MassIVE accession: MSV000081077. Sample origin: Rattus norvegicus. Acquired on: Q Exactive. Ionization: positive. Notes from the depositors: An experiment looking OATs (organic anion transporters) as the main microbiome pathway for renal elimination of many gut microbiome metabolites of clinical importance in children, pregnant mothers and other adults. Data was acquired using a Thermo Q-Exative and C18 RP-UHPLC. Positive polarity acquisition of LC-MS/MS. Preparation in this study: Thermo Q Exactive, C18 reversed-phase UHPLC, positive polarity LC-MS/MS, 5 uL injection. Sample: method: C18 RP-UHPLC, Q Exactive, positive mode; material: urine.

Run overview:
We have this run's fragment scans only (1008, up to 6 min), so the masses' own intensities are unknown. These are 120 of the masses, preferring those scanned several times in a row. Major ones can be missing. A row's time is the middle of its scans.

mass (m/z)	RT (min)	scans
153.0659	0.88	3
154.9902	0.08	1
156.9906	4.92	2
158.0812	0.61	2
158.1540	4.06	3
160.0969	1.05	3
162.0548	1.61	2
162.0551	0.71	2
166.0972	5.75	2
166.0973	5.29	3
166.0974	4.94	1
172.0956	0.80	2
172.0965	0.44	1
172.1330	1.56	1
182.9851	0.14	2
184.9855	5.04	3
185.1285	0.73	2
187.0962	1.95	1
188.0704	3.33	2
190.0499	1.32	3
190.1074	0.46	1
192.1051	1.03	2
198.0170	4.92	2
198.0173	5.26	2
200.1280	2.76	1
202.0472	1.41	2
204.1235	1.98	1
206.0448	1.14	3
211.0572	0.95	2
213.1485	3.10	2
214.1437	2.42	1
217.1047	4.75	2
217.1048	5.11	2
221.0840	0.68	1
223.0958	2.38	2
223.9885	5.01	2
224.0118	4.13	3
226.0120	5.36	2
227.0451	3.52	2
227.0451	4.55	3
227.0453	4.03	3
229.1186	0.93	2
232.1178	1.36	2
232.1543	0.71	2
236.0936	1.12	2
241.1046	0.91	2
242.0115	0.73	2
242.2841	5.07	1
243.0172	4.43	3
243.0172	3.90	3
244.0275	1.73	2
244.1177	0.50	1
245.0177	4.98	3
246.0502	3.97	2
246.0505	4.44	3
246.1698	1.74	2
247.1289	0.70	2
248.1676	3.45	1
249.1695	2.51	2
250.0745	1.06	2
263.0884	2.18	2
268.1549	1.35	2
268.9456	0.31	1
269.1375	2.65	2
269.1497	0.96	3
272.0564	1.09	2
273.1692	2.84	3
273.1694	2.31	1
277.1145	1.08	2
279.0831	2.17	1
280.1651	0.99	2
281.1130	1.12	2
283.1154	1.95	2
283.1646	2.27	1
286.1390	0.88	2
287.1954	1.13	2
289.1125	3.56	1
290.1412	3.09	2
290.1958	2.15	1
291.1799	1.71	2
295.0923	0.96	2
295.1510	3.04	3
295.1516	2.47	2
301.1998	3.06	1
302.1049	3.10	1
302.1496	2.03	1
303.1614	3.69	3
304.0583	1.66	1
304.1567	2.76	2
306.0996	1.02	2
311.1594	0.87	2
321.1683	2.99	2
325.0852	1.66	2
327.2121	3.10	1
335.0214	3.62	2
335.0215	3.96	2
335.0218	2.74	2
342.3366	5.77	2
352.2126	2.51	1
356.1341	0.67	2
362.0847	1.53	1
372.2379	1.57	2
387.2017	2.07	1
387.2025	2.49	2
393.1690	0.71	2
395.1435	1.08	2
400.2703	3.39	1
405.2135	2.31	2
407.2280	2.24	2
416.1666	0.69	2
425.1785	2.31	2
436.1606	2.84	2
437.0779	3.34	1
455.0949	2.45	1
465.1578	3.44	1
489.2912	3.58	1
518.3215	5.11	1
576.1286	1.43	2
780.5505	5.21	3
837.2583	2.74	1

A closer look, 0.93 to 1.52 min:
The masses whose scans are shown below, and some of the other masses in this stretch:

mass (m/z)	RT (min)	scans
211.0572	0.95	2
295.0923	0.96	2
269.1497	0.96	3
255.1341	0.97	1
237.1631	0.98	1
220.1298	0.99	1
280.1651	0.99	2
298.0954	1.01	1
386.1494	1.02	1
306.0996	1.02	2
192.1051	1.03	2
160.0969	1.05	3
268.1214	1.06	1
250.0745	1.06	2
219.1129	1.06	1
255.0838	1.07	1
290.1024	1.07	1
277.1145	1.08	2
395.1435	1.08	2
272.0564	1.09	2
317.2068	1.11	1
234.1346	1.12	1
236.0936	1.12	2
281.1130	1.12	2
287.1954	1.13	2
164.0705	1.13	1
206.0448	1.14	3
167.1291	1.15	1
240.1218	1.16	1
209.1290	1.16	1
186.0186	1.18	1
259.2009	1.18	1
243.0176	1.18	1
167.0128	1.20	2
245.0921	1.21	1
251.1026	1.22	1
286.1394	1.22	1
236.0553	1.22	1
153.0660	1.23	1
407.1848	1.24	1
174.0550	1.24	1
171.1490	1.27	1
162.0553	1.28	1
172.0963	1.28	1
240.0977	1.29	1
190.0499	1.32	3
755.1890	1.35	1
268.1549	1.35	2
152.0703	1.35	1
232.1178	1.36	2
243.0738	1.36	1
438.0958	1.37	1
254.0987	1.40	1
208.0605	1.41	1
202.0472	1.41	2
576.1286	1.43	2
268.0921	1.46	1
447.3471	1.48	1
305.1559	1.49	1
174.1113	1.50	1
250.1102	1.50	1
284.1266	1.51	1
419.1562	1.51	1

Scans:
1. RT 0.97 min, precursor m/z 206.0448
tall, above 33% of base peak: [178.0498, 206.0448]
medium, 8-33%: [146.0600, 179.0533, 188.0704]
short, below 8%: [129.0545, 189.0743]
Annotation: Likely xanthurenic acid, O=C(O)c1cc(O)c2cccc(O)c2n1 (C10H7NO4, [M+H]+). Estimated probability 0.75. Class: Quinolines and derivatives.
Peak formulas, by exact mass: 178.0498 = C9H8NO3+ (CO lost); 206.0448 = C10H8NO4+ precursor
Ranked candidates for C10H7NO4 [M+H]+: xanthurenic acid, O=C(O)c1cc(O)c2cccc(O)c2n1: 75%; not listed: 25%

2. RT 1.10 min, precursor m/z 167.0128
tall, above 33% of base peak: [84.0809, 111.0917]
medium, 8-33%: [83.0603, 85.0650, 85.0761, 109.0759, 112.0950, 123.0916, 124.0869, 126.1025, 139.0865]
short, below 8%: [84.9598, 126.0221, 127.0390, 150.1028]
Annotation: Unassigned.

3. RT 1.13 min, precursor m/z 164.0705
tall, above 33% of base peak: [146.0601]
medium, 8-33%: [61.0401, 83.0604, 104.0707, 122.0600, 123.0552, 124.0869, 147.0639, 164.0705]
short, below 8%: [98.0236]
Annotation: Composition C9H10NO2+; not identified further. Estimated probability 0.94.
Peak formulas, by exact mass: 98.0236 = C4H4NO2+ (C5H6 lost); 122.0600 = C7H8NO+ (C2H2O lost); 146.0601 = C9H8NO+ (H2O lost); 164.0705 = C9H10NO2+ precursor
Ranked candidates for C9H9NO2 [M+H]+: 3-hydroxy-3-methyloxindole, CC1(O)C(=O)Nc2ccccc21: 10%; not listed: 90%

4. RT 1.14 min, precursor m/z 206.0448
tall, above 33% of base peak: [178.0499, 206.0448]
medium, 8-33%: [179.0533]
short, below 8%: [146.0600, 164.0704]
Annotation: Likely xanthurenic acid, O=C(O)c1cc(O)c2cccc(O)c2n1 (C10H7NO4, [M+H]+). Estimated probability 0.72.
Peak formulas, by exact mass: 178.0499 = C9H8NO3+ (CO lost); 206.0448 = C10H8NO4+ precursor
Ranked candidates for C10H7NO4 [M+H]+: xanthurenic acid, O=C(O)c1cc(O)c2cccc(O)c2n1: 72%; not listed: 28%

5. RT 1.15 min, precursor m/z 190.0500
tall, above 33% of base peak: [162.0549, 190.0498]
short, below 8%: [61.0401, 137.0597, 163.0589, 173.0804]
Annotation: Likely Kynurenic acid, O=C(O)c1cc(=O)c2ccccc2[nH]1 (C10H7NO3, [M+H]+). A better scan would help confirm this. Estimated probability 0.72.
Peak formulas, by exact mass: 162.0549 = C9H8NO2+ (CO lost); 190.0498 = C10H8NO3+ precursor
Ranked candidates for C10H7NO3 [M+H]+: Kynurenic acid, O=C(O)c1cc(=O)c2ccccc2[nH]1: 72%; not listed: 28%

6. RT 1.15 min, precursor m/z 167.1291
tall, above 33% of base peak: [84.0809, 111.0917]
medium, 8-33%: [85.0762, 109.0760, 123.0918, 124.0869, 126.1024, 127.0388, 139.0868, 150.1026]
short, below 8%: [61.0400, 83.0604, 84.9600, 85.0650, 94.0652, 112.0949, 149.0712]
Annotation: Composition C8H15N4+; not identified further. Estimated probability 1.00.
Peak formulas, by exact mass: 83.0604 = C4H7N2+ (C4H8N2 lost); 84.0809 = C5H10N+ (C3H5N3 lost); 85.0762 = C4H9N2+ (C4H6N2 lost); 94.0652 = C6H8N+ (C2H7N3 lost); 109.0760 = C6H9N2+ (C2H6N2 lost); 111.0917 = C6H11N2+ (C2H4N2 lost); 123.0918 = C7H11N2+ (CH4N2 lost); 124.0869 = C6H10N3+ (C2H5N lost); 126.1024 = C6H12N3+ (C2H3N lost); 150.1026 = C8H12N3+ (NH3 lost)

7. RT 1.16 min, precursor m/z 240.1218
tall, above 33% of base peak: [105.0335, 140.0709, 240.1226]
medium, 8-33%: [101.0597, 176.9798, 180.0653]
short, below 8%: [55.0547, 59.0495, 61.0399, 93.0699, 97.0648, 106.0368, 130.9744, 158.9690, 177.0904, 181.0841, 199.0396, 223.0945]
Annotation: Small ions: 140.0709 C7H10NO2+, 101.0597 C5H9O2+, 97.0648 C6H9O+, 59.0495 C3H7O+.

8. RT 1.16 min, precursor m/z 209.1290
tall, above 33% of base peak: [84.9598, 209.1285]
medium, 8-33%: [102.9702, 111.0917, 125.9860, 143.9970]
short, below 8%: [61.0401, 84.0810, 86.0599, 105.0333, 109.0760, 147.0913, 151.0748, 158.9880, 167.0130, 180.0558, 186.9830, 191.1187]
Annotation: Tentative composition C11H17N2O2+. May be an in-source fragment.

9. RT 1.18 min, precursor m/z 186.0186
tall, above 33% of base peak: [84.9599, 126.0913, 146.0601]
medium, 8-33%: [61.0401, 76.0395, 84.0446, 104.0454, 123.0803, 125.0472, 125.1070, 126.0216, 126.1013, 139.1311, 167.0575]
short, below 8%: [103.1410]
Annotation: Small ions: 76.0395 C2H6NO2+.

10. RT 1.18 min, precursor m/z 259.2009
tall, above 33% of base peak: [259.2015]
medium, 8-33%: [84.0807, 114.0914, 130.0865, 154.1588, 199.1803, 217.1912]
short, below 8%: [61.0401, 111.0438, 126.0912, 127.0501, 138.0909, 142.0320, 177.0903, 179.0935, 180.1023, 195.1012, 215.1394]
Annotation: Likely 2-acetamido-6-(pentylamino)hexanoic acid, CCCCCNCCCCC(NC(C)=O)C(=O)O (C13H26N2O3, [M+H]+). Estimated probability 0.71.
Peak formulas, by exact mass: 84.0807 = C5H10N+; 111.0438 = C6H7O2+; 114.0914 = C6H12NO+; 126.0912 = C7H12NO+; 127.0501 = C5H7N2O2+; 130.0865 = C6H12NO2+; 138.0909 = C8H12NO+; 154.1588 = C10H20N+; 199.1803 = C11H23N2O+ (C2H4O2 lost); 215.1394 = C10H19N2O3+ (C3H8 lost); 217.1912 = C11H25N2O2+ (C2H2O lost); 259.2015 = C13H27N2O3+ precursor
Ranked candidates for C13H26N2O3 [M+H]+: 2-acetamido-6-(pentylamino)hexanoic acid, CCCCCNCCCCC(NC(C)=O)C(=O)O: 71%; not listed: 29%

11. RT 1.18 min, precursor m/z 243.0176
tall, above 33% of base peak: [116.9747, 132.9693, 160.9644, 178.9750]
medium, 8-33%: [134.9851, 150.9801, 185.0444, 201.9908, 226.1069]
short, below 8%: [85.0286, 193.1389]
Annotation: Likely inorganic or metal-containing ion. Estimated probability 0.80.

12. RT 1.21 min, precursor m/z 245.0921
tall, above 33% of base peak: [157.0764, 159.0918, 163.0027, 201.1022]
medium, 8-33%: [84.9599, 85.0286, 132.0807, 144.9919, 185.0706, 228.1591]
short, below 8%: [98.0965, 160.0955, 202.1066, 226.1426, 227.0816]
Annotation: Precursor loses CO2 to 201.1022, C2H4O2 to 185.0706, C3H2O3 to 159.0918. Small ions: 159.0918 C10H11N2+, 157.0764 C10H9N2+, 132.0807 C9H10N+, 85.0286 C4H5O2+. Possible markers: 159.0918 (tryptophan immonium).

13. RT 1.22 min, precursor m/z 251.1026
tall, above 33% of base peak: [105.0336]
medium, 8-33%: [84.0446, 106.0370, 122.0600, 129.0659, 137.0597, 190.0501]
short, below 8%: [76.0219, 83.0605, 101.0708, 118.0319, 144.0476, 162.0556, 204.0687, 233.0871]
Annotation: [M+H]+ of C12H14N2O4; best candidate, uncertain: 5-amino-2-benzamido-5-oxopentanoic acid, NC(=O)CCC(NC(=O)c1ccccc1)C(=O)O. Estimated probability 0.70. Class: Carboxylic acids and derivatives.
Peak formulas, by exact mass: 83.0605 = C4H7N2+; 84.0446 = C4H6NO+; 101.0708 = C4H9N2O+; 105.0336 = C7H5O+; 122.0600 = C7H8NO+; 129.0659 = C5H9N2O2+; 137.0597 = C8H9O2+; 162.0556 = C9H8NO2+ (C3H7NO2 lost); 190.0501 = C10H8NO3+ (C2H7NO lost)
Ranked candidates for C12H14N2O4 [M+H]+: 5-amino-2-benzamido-5-oxopentanoic acid, NC(=O)CCC(NC(=O)c1ccccc1)C(=O)O: 70%; not listed: 30%

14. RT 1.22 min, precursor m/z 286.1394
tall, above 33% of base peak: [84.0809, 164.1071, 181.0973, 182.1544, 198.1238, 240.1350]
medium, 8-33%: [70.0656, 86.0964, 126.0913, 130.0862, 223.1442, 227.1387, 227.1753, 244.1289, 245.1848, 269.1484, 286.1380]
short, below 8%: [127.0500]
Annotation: Formula C12H19N3O5 ([M+H]+), rings plus double bonds: 5. No structure assigned.
Peak formulas, by exact mass: 70.0656 = C4H8N+; 84.0809 = C5H10N+; 86.0964 = C5H12N+; 126.0913 = C7H12NO+; 127.0500 = C5H7N2O2+; 130.0862 = C6H12NO2+; 164.1071 = C10H14NO+; 181.0973 = C9H13N2O2+; 182.1544 = C11H20NO+; 198.1238 = C9H16N3O2+ (C3H4O3 lost); 227.1387 = C11H19N2O3+ (CHNO2 lost); 240.1350 = C11H18N3O3+ (CH2O2 lost); 244.1289 = C10H18N3O4+ (C2H2O lost); 286.1380 = C12H20N3O5+ precursor

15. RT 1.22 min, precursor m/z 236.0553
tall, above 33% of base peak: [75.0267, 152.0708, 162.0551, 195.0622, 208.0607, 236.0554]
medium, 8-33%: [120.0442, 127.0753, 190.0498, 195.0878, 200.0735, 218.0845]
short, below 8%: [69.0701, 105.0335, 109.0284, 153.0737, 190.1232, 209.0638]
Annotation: Composition C11H10NO5+; not identified further. Estimated probability 0.91.
Peak formulas, by exact mass: 105.0335 = C7H5O+; 109.0284 = C6H5O2+; 120.0442 = C7H6NO+; 152.0708 = C8H10NO2+ (C3O3 lost); 162.0551 = C9H8NO2+ (C2H2O3 lost); 190.0498 = C10H8NO3+ (CH2O2 lost); 208.0607 = C10H10NO4+ (CO lost); 236.0554 = C11H10NO5+ precursor

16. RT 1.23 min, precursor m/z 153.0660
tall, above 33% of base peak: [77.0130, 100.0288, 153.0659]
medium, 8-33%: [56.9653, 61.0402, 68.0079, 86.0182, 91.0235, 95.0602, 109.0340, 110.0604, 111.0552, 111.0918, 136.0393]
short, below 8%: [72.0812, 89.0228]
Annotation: Ion C7H9N2O2+, likely [M+H]+ of C7H8N2O2; structure open. Some main peaks are unassigned, so the spectrum may be mixed.

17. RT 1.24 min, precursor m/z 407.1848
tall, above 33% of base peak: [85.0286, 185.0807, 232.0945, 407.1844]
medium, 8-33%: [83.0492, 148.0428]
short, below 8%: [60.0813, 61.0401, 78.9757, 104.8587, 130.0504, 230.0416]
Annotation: Small ions: 130.0504 C5H8NO3+, 85.0286 C4H5O2+, 83.0492 C5H7O+, 60.0813 C3H10N+. Possible markers: 85.0286 (the acylcarnitine marker). Ranked ion formulas (unconfirmed): C17H31N2O7S+, score 0.43.

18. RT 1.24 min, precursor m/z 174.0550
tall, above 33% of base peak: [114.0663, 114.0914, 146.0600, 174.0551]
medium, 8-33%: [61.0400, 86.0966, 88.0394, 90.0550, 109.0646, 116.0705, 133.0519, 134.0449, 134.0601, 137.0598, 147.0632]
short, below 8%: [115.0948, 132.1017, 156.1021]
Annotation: Tentative composition C10H8NO2+.

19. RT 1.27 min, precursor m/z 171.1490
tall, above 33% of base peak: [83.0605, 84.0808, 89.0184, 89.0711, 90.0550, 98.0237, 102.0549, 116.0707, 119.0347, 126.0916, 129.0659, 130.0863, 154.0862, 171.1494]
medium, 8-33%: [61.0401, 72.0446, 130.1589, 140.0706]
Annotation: Tentative composition C9H19N2O+. A better scan would help confirm this. Some main peaks are unassigned, so the spectrum may be mixed.

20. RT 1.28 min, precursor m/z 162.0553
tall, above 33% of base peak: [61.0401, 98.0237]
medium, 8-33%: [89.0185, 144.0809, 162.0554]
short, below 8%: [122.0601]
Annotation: Composition C9H8NO2+; not identified further. This ion alone may not settle the call. Some main peaks are unassigned, so the spectrum may be mixed.

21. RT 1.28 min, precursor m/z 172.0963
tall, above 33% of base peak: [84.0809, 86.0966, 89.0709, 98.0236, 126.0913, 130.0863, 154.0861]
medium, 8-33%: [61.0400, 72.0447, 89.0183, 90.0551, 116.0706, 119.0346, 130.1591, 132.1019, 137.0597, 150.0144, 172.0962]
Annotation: Ion C8H14NO3+, likely [M+H]+ of C8H13NO3; structure open. Estimated probability 0.93.
Peak formulas, by exact mass: 72.0447 = C3H6NO+; 84.0809 = C5H10N+ (C3H4O3 lost); 86.0966 = C5H12N+ (C3H2O3 lost); 90.0551 = C3H8NO2+ (C5H6O lost); 98.0236 = C4H4NO2+ (C4H10O lost); 116.0706 = C5H10NO2+ (C3H4O lost); 126.0913 = C7H12NO+ (CH2O2 lost); 130.0863 = C6H12NO2+ (C2H2O lost); 137.0597 = C8H9O2+ (H2O + NH3 lost); 154.0861 = C8H12NO2+ (H2O lost); 172.0962 = C8H14NO3+ precursor

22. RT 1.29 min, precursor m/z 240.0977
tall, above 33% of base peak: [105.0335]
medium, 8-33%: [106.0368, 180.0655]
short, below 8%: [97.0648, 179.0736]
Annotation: Tentative composition C10H14N3O4+. Estimated probability 0.58.
Peak formulas, by exact mass: 97.0648 = C6H9O+; 105.0335 = C7H5O+; 180.0655 = C9H10NO3+ (CH4N2O lost)
Ranked candidates for C10H10N2O4 [M+NH4]+: NC(=O)OC(=O)CNC(=O)c1ccccc1 (in silico): 13%; not listed: 87%

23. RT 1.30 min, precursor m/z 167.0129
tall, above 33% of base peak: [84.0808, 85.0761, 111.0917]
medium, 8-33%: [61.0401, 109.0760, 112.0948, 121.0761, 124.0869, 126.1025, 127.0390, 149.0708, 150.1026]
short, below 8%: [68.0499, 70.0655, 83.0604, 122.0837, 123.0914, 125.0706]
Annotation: No annotation.

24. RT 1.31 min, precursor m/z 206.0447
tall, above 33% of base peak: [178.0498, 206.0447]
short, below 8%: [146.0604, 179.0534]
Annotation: Composition C10H8NO4+; not identified further. Estimated probability 1.00.
Peak formulas, by exact mass: 178.0498 = C9H8NO3+ (CO lost); 206.0447 = C10H8NO4+ precursor

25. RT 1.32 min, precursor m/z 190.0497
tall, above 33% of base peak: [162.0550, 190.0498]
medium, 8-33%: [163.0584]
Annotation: Ion C10H8NO3+, likely [M+H]+ of C10H7NO3; structure open. Estimated probability 0.86.
Peak formulas, by exact mass: 162.0550 = C9H8NO2+ (CO lost); 190.0498 = C10H8NO3+ precursor
Ranked candidates for C10H7NO3 [M+H]+: Kynurenic acid, O=C(O)c1cc(=O)c2ccccc2[nH]1: 18%; 1-oxo-1,2-dihydroisoquinoline-3-carboxylic acid, O=C(O)c1cc2ccccc2c(O)n1: 9%; 8-hydroxy-2-quinolinecarboxylic acid, O=C(O)c1ccc2cccc(O)c2n1: 4%; not listed: 69%

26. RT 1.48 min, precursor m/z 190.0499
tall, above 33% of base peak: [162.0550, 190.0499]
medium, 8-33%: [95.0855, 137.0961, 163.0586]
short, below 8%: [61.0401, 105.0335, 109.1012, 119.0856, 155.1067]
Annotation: Ion C10H8NO3+, likely [M+H]+ of C10H7NO3; structure open. A better scan would help confirm this. Estimated probability 0.87.
Peak formulas, by exact mass: 105.0335 = C7H5O+ (C3H3NO2 lost); 162.0550 = C9H8NO2+ (CO lost); 190.0499 = C10H8NO3+ precursor
Ranked candidates for C10H7NO3 [M+H]+: Kynurenic acid, O=C(O)c1cc(=O)c2ccccc2[nH]1: 39%; (8-hydroxyquinolin-2-yl) formate, O=COc1ccc2cccc(O)c2n1: 9%; 8-hydroxy-2-quinolinecarboxylic acid, O=C(O)c1ccc2cccc(O)c2n1: 3%; not listed: 49%

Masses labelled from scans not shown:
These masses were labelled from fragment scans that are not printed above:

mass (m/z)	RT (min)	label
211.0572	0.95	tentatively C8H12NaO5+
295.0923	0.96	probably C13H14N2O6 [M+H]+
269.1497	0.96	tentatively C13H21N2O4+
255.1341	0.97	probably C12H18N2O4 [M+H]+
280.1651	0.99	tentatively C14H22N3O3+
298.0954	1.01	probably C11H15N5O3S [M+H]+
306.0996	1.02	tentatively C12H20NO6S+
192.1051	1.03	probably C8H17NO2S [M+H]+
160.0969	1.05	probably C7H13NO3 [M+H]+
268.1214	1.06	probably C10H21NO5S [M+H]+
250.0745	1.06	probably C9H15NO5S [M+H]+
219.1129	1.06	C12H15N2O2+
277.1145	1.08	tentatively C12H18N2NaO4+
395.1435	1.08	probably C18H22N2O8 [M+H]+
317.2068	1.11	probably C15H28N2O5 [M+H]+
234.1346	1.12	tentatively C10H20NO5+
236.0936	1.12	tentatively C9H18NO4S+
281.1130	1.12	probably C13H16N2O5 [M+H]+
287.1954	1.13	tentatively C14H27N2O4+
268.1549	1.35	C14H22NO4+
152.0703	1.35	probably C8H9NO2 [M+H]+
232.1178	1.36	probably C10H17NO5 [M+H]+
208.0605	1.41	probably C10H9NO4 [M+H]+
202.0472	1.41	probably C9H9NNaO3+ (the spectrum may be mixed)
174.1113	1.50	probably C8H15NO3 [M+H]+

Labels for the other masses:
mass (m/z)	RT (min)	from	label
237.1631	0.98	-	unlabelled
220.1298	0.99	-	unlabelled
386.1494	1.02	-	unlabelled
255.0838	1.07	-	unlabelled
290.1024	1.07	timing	probably [M+Na]+ of the molecule that gives 268.1214 (C10H21NO5S)
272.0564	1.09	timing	probably [M+Na]+ of the molecule that gives 250.0745 (C9H15NO5S)
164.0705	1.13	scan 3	C9H10NO2+
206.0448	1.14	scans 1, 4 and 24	likely xanthurenic acid, C10H7NO4 [M+H]+
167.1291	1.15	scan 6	C8H15N4+
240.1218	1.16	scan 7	unlabelled
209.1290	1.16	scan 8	tentatively C11H17N2O2+
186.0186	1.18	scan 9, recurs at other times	unlabelled (perhaps background, or a peak's tail)
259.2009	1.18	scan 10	likely 2-acetamido-6-(pentylamino)hexanoic acid, C13H26N2O3 [M+H]+
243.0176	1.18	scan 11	probably an inorganic or metal-containing ion
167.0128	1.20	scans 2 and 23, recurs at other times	unlabelled (perhaps background, or a peak's tail)
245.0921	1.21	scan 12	unlabelled
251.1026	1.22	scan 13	tentatively 5-amino-2-benzamido-5-oxopentanoic acid, C12H14N2O4 [M+H]+
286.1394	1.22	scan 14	probably C12H19N3O5 [M+H]+
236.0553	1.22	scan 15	C11H10NO5+
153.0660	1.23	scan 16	probably C7H8N2O2 [M+H]+ (the spectrum may be mixed)
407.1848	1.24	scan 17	unlabelled
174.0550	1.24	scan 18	tentatively C10H8NO2+
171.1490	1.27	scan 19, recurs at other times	tentatively C9H19N2O+ (the spectrum may be mixed) (perhaps background, or a peak's tail)
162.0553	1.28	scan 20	probably C9H8NO2+ (the spectrum may be mixed)
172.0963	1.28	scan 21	probably C8H13NO3 [M+H]+
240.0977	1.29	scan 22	tentatively C10H14N3O4+
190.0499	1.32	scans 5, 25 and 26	likely Kynurenic acid, C10H7NO3 [M+H]+
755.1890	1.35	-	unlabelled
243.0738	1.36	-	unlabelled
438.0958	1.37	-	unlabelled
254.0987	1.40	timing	probably [M+Na]+ of the molecule that gives 232.1178 (C10H17NO5)
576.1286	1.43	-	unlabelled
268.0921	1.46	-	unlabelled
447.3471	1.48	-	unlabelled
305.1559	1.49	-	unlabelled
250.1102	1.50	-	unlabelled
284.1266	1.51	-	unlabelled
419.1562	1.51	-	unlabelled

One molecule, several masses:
- At 1.06 min, 2 masses probably come from one molecule, C10H21NO5S: 268.1214 [M+H]+ and 290.1024 [M+Na]+.
- At 1.06 min, 2 masses probably come from one molecule, C9H15NO5S: 250.0745 [M+H]+ and 272.0564 [M+Na]+.
- At 1.36 min, 2 masses probably come from one molecule, C10H17NO5: 232.1178 [M+H]+ and 254.0987 [M+Na]+.